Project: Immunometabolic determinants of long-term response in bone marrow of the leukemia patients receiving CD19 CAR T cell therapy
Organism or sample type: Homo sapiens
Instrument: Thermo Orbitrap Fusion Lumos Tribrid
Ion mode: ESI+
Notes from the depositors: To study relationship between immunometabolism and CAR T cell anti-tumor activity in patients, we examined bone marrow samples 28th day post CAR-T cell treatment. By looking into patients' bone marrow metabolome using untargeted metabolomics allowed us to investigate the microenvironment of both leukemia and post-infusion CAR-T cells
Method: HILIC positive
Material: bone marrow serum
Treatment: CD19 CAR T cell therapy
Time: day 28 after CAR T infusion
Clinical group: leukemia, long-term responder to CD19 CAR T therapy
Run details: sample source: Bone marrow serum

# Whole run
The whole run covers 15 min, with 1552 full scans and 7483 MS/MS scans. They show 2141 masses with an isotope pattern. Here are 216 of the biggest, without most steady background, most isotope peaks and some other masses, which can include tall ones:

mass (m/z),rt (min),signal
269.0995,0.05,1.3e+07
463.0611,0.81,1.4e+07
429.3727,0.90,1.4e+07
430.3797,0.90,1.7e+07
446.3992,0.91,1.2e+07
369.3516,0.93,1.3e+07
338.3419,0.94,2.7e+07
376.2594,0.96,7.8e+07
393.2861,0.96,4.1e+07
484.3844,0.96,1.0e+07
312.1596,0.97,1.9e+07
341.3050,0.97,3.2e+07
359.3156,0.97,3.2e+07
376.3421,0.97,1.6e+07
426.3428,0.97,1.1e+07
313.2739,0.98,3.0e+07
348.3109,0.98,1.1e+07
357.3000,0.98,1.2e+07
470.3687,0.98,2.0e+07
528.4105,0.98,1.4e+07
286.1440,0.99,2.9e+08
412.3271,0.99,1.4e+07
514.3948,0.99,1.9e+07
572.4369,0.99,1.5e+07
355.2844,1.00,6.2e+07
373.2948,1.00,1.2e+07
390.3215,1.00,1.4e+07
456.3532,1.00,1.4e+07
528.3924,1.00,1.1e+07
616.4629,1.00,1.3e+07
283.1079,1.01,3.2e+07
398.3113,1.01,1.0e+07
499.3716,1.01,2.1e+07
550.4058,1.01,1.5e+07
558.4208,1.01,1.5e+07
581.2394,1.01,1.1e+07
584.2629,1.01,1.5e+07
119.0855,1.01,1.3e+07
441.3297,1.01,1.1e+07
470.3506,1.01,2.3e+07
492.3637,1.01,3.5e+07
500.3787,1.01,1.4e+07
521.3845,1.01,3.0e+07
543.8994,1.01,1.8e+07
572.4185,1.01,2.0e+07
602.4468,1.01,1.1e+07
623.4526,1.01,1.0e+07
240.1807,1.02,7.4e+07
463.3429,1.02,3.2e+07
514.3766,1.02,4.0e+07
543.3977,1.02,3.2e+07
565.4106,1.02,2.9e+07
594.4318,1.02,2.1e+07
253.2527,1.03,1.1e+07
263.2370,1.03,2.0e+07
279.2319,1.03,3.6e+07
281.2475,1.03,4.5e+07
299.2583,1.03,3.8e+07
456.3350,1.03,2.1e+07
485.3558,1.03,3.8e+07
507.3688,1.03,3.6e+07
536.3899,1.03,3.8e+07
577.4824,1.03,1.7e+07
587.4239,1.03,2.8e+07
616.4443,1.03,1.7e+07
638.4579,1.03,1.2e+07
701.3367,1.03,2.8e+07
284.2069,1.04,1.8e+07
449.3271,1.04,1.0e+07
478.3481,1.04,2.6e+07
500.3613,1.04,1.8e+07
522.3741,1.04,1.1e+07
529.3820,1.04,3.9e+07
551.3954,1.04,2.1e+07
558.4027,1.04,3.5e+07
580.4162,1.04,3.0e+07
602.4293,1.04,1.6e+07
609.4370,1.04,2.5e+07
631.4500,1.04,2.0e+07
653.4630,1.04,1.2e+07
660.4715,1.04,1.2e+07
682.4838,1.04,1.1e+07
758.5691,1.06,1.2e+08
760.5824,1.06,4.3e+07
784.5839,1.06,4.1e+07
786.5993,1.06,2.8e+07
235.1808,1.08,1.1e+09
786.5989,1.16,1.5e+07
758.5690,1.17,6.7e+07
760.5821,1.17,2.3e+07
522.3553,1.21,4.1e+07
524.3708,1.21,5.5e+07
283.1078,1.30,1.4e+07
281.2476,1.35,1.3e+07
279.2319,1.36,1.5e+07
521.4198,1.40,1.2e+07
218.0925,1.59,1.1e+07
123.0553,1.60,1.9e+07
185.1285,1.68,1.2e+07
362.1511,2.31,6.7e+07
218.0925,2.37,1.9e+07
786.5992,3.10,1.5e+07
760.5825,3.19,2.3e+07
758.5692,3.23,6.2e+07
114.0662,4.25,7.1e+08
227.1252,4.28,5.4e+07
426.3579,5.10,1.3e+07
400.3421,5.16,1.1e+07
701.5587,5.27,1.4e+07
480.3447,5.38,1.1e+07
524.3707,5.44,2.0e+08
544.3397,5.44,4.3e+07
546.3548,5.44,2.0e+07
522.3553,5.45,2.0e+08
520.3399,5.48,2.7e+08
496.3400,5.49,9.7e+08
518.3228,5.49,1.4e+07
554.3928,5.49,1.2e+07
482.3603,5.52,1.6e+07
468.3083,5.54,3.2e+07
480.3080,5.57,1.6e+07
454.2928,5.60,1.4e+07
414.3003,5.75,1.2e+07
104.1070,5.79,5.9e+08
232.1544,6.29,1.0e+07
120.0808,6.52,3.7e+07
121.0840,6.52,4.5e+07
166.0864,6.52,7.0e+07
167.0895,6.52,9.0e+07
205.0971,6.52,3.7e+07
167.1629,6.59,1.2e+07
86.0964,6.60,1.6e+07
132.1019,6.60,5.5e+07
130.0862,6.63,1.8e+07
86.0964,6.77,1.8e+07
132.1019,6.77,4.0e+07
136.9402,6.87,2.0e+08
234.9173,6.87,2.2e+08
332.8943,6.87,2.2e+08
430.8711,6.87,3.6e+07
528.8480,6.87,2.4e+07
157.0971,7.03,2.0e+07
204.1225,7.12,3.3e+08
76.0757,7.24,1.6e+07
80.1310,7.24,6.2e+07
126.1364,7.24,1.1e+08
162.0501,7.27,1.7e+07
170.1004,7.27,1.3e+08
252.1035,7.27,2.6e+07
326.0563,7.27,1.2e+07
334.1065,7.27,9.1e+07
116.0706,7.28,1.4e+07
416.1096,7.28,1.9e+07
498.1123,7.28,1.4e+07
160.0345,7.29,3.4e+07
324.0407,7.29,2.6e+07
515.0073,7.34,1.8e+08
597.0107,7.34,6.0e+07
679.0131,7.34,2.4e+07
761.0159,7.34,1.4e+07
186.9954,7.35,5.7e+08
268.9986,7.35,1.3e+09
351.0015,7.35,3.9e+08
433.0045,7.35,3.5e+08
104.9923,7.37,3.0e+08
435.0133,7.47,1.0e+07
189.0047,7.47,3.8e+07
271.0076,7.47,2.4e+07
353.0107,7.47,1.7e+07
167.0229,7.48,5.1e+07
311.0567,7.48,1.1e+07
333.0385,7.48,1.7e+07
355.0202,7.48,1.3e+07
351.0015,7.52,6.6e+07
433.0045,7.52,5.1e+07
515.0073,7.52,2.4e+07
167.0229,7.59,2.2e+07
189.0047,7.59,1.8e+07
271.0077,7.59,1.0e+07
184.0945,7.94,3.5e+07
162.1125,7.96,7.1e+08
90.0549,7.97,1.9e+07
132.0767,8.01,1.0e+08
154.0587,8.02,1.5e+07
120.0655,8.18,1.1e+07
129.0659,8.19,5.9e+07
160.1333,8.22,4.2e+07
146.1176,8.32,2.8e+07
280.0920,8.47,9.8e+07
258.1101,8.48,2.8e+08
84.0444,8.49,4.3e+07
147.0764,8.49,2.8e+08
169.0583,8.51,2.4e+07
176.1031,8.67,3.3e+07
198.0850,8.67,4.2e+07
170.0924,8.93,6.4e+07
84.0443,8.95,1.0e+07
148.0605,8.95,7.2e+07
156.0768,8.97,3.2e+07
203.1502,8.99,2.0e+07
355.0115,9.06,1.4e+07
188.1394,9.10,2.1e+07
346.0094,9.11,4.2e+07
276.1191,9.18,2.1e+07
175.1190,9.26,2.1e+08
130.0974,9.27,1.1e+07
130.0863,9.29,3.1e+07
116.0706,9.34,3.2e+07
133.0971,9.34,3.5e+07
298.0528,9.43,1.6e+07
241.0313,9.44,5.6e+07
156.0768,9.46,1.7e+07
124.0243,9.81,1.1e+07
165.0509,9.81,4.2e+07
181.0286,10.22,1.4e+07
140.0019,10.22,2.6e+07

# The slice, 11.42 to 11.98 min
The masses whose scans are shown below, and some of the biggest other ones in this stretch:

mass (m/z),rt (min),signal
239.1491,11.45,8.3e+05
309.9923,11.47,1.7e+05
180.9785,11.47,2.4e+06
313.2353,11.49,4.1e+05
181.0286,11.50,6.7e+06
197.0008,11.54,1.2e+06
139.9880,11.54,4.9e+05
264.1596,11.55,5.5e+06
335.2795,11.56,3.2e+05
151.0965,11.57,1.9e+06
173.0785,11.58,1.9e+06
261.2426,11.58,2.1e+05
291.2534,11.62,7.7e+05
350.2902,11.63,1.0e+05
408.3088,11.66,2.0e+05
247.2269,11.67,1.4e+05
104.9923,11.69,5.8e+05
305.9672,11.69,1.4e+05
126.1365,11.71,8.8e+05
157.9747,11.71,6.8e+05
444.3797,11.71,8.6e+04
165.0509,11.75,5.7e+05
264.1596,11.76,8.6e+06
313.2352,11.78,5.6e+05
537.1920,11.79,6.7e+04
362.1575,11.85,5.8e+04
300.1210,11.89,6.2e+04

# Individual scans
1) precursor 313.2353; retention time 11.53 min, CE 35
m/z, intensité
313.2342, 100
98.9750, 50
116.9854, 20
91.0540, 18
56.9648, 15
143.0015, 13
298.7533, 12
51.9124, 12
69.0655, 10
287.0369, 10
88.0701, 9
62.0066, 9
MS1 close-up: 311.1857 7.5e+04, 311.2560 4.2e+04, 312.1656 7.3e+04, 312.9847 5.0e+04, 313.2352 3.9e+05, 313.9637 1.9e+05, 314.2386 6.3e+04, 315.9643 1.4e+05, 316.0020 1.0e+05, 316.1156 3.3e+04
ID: Composition C16H34NaO4+; not identified further. Another ion of the same compound would help confirm this. Much of the strong signal is not assigned to this ion.

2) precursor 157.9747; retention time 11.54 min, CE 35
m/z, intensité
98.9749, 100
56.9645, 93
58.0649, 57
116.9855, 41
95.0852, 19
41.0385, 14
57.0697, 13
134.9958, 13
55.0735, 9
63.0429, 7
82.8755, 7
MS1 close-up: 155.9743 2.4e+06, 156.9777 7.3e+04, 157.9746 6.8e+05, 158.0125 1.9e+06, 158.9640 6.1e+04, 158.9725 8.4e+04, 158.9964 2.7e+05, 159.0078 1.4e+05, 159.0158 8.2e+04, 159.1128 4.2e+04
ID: Likely inorganic or metal-containing ion. (p = 0.80) The spectrum may be mixed.

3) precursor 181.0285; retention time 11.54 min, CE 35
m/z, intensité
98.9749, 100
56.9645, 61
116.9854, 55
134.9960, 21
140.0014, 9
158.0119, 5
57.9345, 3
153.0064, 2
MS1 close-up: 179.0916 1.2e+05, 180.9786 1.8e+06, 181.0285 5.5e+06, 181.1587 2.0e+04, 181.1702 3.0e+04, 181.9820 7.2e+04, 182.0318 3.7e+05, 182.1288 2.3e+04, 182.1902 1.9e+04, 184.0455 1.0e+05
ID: Likely inorganic or metal-containing ion. (p = 0.80)

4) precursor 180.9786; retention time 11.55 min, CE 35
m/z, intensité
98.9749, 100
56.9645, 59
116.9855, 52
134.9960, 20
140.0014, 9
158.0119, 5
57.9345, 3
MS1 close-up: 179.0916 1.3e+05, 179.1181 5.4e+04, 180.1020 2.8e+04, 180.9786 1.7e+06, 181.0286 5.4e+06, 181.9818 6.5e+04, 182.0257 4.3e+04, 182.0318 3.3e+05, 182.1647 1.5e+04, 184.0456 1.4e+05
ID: Reads as calcium adduct ion (CaC4H3N3O3+). (p = 0.65) The spectrum may be mixed.

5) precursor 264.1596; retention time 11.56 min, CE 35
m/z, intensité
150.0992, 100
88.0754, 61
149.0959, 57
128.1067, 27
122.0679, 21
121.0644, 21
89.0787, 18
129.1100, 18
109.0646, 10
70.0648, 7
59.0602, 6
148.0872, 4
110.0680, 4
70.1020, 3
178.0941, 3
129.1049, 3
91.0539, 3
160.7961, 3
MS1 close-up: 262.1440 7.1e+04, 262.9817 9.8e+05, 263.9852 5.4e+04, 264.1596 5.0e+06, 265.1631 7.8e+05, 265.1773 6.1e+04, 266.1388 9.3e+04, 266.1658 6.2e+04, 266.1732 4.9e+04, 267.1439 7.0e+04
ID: C15H22NO3+; most likely C15H21NO3 as [M+H]+. No structure assigned. (p = 0.95).
Assigned peaks: m/z 149.0959 C10H13O+; m/z 128.1067 C7H14NO+; m/z 121.0644 C8H9O+; m/z 109.0646 C7H9O+; m/z 88.0754 C4H10NO+; m/z 70.0648 C4H8N+
Possible structures for C15H21NO3 [M+H]+ (probability): 1-(4-methoxyphenyl)-2-methyl-2-morpholin-4-ylpropan-1-one, COc1ccc(C(=O)C(C)(C)N2CCOCC2)cc1, p=27%; 1-(3-methoxyphenyl)-2-methyl-2-morpholin-4-ylpropan-1-one, COc1cccc(C(=O)C(C)(C)N2CCOCC2)c1, p=5%; 2-(4-methoxyphenyl)-2-methyl-1-morpholin-4-ylpropan-1-one, COc1ccc(C(C)(C)C(=O)N2CCOCC2)cc1, p=4%; something else, p=64%

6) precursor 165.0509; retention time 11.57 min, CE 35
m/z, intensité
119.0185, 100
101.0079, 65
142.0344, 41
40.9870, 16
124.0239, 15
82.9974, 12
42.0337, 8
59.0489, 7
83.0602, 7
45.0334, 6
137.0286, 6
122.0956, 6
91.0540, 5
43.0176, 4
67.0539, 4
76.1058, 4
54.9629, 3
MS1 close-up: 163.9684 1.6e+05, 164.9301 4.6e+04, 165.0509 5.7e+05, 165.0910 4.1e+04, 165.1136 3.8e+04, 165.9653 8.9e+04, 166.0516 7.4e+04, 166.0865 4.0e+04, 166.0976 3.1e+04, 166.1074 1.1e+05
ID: Reads as magnesium adduct ion (MgC6H9N2O2+). (p = 0.65)

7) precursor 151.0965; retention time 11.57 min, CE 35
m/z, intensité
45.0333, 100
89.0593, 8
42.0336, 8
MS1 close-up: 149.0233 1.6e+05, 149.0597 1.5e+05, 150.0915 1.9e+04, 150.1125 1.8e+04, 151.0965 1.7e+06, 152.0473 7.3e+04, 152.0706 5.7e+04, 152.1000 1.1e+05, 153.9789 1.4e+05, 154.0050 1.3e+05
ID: [M+H]+ of C6H14O4, probably Triethylene glycol, OCCOCCOCCO. (p = 0.77). Class: Organooxygen compounds.
Assigned peaks: m/z 89.0593 C4H9O2+ from *CCOCCO; m/z 45.0333 C2H5O+
Possible structures for C6H14O4 [M+H]+ (probability): Triethylene glycol, OCCOCCOCCO, p=77%; something else, p=23%

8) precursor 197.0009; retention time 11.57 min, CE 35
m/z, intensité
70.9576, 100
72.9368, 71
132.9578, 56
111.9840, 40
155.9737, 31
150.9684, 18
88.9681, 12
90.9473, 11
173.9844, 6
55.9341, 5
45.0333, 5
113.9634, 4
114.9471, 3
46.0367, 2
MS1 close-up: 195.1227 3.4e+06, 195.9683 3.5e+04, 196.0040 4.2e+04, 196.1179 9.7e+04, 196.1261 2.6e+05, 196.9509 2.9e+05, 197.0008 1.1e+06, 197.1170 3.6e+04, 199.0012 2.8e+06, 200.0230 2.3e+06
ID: Likely inorganic or metal-containing ion. (p = 0.80)

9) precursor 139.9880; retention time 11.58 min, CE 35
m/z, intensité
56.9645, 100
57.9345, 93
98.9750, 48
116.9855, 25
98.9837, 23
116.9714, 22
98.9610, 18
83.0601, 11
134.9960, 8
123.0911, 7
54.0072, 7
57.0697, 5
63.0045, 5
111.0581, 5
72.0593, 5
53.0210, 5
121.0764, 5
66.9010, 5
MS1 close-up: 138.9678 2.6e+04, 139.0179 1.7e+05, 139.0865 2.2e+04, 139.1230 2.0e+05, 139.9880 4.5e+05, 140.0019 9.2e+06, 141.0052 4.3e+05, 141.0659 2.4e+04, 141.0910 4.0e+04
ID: Likely inorganic or metal-containing ion. (p = 0.80) The spectrum may be mixed.

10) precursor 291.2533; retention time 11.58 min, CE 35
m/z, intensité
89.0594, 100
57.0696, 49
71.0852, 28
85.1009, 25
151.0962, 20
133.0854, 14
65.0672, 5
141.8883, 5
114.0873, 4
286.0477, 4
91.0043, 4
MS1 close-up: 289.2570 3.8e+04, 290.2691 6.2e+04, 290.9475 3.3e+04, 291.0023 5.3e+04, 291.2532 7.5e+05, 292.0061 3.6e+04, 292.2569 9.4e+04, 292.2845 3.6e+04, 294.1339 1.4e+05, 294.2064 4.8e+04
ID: Likely 2-[2-(2-decoxyethoxy)ethoxy]ethanol, CCCCCCCCCCOCCOCCOCCO or a close isomer (C16H34O4, [M+H]+). (p = 0.72).
Assigned peaks: m/z 151.0962 C6H15O4+; m/z 85.1009 C6H13+; m/z 71.0852 C5H11+; m/z 57.0696 C4H9+

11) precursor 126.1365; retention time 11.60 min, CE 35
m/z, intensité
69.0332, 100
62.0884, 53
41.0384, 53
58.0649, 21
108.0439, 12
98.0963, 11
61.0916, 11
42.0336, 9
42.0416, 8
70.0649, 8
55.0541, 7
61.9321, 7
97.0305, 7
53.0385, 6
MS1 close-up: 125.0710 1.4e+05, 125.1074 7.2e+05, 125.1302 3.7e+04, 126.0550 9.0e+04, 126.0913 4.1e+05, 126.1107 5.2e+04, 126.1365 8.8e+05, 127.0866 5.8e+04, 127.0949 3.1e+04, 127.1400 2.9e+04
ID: Not annotated.

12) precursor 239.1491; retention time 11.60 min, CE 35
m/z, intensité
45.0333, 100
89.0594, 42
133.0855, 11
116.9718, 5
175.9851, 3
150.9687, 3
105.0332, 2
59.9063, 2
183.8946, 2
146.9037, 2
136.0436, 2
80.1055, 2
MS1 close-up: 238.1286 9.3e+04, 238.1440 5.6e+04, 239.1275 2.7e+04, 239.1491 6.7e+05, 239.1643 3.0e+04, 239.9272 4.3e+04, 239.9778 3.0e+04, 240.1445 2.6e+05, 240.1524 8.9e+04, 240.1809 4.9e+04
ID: Likely pentaethylene glycol, OCCOCCOCCOCCOCCO or a close isomer (C10H22O6, [M+H]+). (p = 0.79).
Assigned peaks: m/z 133.0855 C6H13O3+; m/z 89.0594 C4H9O2+; m/z 45.0333 C2H5O+
Possible structures for C10H22O6 [M+H]+ (probability): pentaethylene glycol, OCCOCCOCCOCCOCCO, p=49%; something else, p=51%

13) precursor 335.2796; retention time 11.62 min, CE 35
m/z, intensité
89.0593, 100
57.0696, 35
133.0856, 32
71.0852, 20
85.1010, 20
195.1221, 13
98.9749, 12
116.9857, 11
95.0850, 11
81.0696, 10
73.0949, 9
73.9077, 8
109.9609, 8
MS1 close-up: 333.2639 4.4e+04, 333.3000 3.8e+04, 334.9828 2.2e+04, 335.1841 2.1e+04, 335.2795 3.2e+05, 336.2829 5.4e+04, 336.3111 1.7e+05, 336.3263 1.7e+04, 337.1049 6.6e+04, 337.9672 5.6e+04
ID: Tentatively 2-[2-[2-(2-decoxyethoxy)ethoxy]ethoxy]ethanol, CCCCCCCCCCOCCOCCOCCOCCO or a related isomer (C18H38O5, [M+H]+). (p = 0.53). Class: Organooxygen compounds.
Assigned peaks: m/z 195.1221 C8H19O5+; m/z 95.0850 C7H11+; m/z 85.1010 C6H13+; m/z 81.0696 C6H9+; m/z 71.0852 C5H11+; m/z 57.0696 C4H9+

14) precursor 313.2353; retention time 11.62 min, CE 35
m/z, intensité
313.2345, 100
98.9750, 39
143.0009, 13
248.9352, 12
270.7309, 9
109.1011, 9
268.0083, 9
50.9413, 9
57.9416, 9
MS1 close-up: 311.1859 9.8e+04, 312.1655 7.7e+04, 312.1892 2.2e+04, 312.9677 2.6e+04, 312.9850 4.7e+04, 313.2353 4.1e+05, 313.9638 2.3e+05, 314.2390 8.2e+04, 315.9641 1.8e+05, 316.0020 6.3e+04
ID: Composition C16H34NaO4+; not identified further. Another ion of the same compound would help confirm this.

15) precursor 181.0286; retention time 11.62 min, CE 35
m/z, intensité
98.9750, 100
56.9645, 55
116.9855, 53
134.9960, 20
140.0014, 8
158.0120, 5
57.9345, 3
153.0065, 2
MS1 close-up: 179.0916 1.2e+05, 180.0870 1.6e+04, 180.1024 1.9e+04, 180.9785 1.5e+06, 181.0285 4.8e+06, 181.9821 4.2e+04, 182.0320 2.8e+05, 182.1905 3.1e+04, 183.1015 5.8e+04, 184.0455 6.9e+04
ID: Likely inorganic or metal-containing ion. (p = 0.80)

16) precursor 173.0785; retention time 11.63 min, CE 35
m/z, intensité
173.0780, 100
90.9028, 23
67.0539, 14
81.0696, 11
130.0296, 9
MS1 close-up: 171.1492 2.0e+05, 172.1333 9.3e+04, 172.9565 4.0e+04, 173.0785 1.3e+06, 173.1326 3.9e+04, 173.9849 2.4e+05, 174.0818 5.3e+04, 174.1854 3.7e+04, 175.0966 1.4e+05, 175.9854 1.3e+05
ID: Best ion formula, uncertain: C6H14NaO4+. This scan alone may not settle the call.

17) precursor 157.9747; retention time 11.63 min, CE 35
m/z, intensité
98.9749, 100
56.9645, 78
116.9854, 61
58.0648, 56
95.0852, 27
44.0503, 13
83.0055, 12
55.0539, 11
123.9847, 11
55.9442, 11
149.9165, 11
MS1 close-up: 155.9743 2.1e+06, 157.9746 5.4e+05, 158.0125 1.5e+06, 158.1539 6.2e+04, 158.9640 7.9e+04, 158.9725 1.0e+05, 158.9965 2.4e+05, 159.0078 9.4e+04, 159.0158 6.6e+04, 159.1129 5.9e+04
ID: Likely inorganic or metal-containing ion. (p = 0.80) The spectrum may be mixed.

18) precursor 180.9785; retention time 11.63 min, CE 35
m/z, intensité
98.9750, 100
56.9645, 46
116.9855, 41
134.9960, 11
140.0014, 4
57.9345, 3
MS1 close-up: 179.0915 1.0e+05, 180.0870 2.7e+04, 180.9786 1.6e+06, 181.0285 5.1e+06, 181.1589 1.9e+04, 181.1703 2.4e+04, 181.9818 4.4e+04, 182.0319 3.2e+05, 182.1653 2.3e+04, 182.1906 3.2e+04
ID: Likely inorganic or metal-containing ion. (p = 0.80) The spectrum may be mixed.

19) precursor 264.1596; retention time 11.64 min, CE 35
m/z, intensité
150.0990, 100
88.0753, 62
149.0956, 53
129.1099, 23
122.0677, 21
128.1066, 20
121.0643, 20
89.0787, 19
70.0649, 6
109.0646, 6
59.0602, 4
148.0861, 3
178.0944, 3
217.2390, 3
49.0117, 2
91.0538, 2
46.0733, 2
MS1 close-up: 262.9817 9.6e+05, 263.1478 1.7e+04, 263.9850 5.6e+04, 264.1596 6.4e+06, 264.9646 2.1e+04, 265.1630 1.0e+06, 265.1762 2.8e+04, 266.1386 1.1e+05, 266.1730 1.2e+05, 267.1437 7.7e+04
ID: C15H22NO3+; most likely C15H21NO3 as [M+H]+. No structure assigned. Much of the strong signal is not assigned to this ion.

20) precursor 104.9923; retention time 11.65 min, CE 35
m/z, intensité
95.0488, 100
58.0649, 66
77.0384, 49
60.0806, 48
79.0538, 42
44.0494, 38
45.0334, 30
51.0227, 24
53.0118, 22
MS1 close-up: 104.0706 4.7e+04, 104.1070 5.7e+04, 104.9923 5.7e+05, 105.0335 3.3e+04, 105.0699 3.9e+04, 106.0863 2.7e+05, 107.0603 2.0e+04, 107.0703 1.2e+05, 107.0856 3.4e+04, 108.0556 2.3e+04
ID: Unassigned.

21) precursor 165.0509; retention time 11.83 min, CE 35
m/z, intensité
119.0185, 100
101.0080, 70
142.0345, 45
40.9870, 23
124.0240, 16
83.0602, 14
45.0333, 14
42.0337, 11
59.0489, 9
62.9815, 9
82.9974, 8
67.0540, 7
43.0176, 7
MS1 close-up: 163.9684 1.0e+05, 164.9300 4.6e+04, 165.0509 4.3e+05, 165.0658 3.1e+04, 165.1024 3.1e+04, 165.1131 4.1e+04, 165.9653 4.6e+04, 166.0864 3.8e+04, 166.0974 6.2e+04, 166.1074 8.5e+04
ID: Reads as magnesium adduct ion (MgC6H9N2O2+). (p = 0.65)

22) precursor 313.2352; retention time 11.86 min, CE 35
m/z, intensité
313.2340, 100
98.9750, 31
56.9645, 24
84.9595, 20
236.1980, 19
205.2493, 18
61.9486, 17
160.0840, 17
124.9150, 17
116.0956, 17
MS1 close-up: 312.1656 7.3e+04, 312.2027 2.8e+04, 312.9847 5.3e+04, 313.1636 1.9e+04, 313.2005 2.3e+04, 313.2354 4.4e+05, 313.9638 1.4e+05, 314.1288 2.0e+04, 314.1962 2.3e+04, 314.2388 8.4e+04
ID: Composition C16H34NaO4+; not identified further. Another ion of the same compound would help confirm this. Much of the strong signal is not assigned to this ion.

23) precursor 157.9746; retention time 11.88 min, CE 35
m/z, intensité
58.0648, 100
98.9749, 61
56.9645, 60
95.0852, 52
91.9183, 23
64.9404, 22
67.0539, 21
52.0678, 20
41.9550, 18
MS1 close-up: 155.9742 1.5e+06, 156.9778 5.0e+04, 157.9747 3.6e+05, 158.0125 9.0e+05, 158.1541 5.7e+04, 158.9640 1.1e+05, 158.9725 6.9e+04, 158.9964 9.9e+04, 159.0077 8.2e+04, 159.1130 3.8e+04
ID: Likely inorganic or metal-containing ion. This scan alone may not settle the call. (p = 0.78) The spectrum may be mixed.

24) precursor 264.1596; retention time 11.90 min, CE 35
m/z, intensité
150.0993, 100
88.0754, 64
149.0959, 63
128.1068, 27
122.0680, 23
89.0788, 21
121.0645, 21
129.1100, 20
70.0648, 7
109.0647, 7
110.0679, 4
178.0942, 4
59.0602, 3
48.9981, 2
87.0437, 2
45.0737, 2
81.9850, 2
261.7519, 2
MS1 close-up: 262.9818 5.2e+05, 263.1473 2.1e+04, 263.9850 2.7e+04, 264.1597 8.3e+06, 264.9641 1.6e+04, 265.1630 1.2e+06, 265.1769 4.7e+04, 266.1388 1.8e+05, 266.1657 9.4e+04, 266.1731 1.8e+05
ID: C15H22NO3+; most likely C15H21NO3 as [M+H]+. No structure assigned. (p = 0.96).
Assigned peaks: m/z 149.0959 C10H13O+; m/z 128.1068 C7H14NO+; m/z 121.0645 C8H9O+; m/z 109.0647 C7H9O+; m/z 88.0754 C4H10NO+; m/z 70.0648 C4H8N+
Possible structures for C15H21NO3 [M+H]+ (probability): 1-(4-methoxyphenyl)-2-methyl-2-morpholin-4-ylpropan-1-one, COc1ccc(C(=O)C(C)(C)N2CCOCC2)cc1, p=27%; 1-(3-methoxyphenyl)-2-methyl-2-morpholin-4-ylpropan-1-one, COc1cccc(C(=O)C(C)(C)N2CCOCC2)c1, p=5%; 2-(4-methoxyphenyl)-2-methyl-1-morpholin-4-ylpropan-1-one, COc1ccc(C(C)(C)C(=O)N2CCOCC2)cc1, p=4%; something else, p=64%

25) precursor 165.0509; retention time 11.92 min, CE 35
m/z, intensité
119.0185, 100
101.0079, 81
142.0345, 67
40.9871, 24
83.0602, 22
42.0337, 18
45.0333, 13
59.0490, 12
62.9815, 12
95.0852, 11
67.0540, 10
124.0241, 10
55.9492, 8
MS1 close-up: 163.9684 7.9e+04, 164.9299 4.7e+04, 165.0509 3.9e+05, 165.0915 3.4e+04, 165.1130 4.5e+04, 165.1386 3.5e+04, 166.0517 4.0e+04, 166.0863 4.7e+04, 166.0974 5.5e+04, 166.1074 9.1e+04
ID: Reads as magnesium adduct ion (MgC6H9N2O2+). (p = 0.65)

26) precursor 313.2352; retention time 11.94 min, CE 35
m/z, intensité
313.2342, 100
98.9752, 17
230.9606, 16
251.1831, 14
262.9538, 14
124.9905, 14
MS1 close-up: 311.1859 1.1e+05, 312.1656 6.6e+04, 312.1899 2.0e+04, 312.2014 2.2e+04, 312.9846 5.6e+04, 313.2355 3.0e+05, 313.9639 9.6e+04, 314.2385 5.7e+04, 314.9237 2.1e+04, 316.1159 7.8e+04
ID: Composition C16H34NaO4+; not identified further. Another ion of the same compound would help confirm this.

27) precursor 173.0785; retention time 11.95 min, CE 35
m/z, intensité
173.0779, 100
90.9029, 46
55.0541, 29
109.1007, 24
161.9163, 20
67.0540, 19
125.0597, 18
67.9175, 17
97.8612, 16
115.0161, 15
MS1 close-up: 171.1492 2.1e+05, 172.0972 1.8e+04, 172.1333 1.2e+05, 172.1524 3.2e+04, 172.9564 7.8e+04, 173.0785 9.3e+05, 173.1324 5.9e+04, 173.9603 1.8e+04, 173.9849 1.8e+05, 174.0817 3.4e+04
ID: Best ion formula, uncertain: C6H14NaO4+. This scan alone may not settle the call.

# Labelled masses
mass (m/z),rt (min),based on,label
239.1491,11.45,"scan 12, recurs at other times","likely pentaethylene glycol or an isomer, C10H22O6 [M+H]+, usually a lab contaminant (perhaps background, or a peak's tail)"
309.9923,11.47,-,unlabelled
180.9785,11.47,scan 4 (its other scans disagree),probably a calcium adduct ion
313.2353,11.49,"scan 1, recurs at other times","probably C16H34NaO4+ (the spectrum may be mixed) (perhaps background, or a peak's tail)"
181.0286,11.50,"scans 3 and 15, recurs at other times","probably an inorganic or metal-containing ion (perhaps background, or a peak's tail)"
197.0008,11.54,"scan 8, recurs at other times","probably an inorganic or metal-containing ion (perhaps background, or a peak's tail)"
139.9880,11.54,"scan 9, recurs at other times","probably an inorganic or metal-containing ion (perhaps background, or a peak's tail)"
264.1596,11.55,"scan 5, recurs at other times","probably C15H21NO3 [M+H]+ (perhaps background, or a peak's tail)"
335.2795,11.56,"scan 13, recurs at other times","tentatively 2-[2-[2-(2-decoxyethoxy)ethoxy]ethoxy]ethanol or an isomer, C18H38O5 [M+H]+, usually a lab contaminant (perhaps background, or a peak's tail)"
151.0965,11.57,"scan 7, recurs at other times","likely Triethylene glycol, C6H14O4 [M+H]+, usually a lab contaminant (perhaps background, or a peak's tail)"
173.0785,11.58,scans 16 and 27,tentatively C6H14NaO4+
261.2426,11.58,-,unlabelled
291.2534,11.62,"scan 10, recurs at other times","likely 2-[2-(2-decoxyethoxy)ethoxy]ethanol or an isomer, C16H34O4 [M+H]+, usually a lab contaminant (perhaps background, or a peak's tail)"
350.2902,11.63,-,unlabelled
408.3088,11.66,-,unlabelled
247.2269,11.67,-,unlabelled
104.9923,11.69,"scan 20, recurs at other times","unlabelled (perhaps background, or a peak's tail)"
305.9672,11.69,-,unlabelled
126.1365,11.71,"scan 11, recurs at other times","unlabelled (perhaps background, or a peak's tail)"
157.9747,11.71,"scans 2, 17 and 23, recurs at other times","probably an inorganic or metal-containing ion (perhaps background, or a peak's tail)"
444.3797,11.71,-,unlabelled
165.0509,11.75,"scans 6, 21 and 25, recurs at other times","probably a magnesium adduct ion (perhaps background, or a peak's tail)"
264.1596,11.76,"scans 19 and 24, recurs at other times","probably C15H21NO3 [M+H]+ (the spectrum may be mixed) (perhaps background, or a peak's tail)"
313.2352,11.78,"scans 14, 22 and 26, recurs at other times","probably C16H34NaO4+ (perhaps background, or a peak's tail)"
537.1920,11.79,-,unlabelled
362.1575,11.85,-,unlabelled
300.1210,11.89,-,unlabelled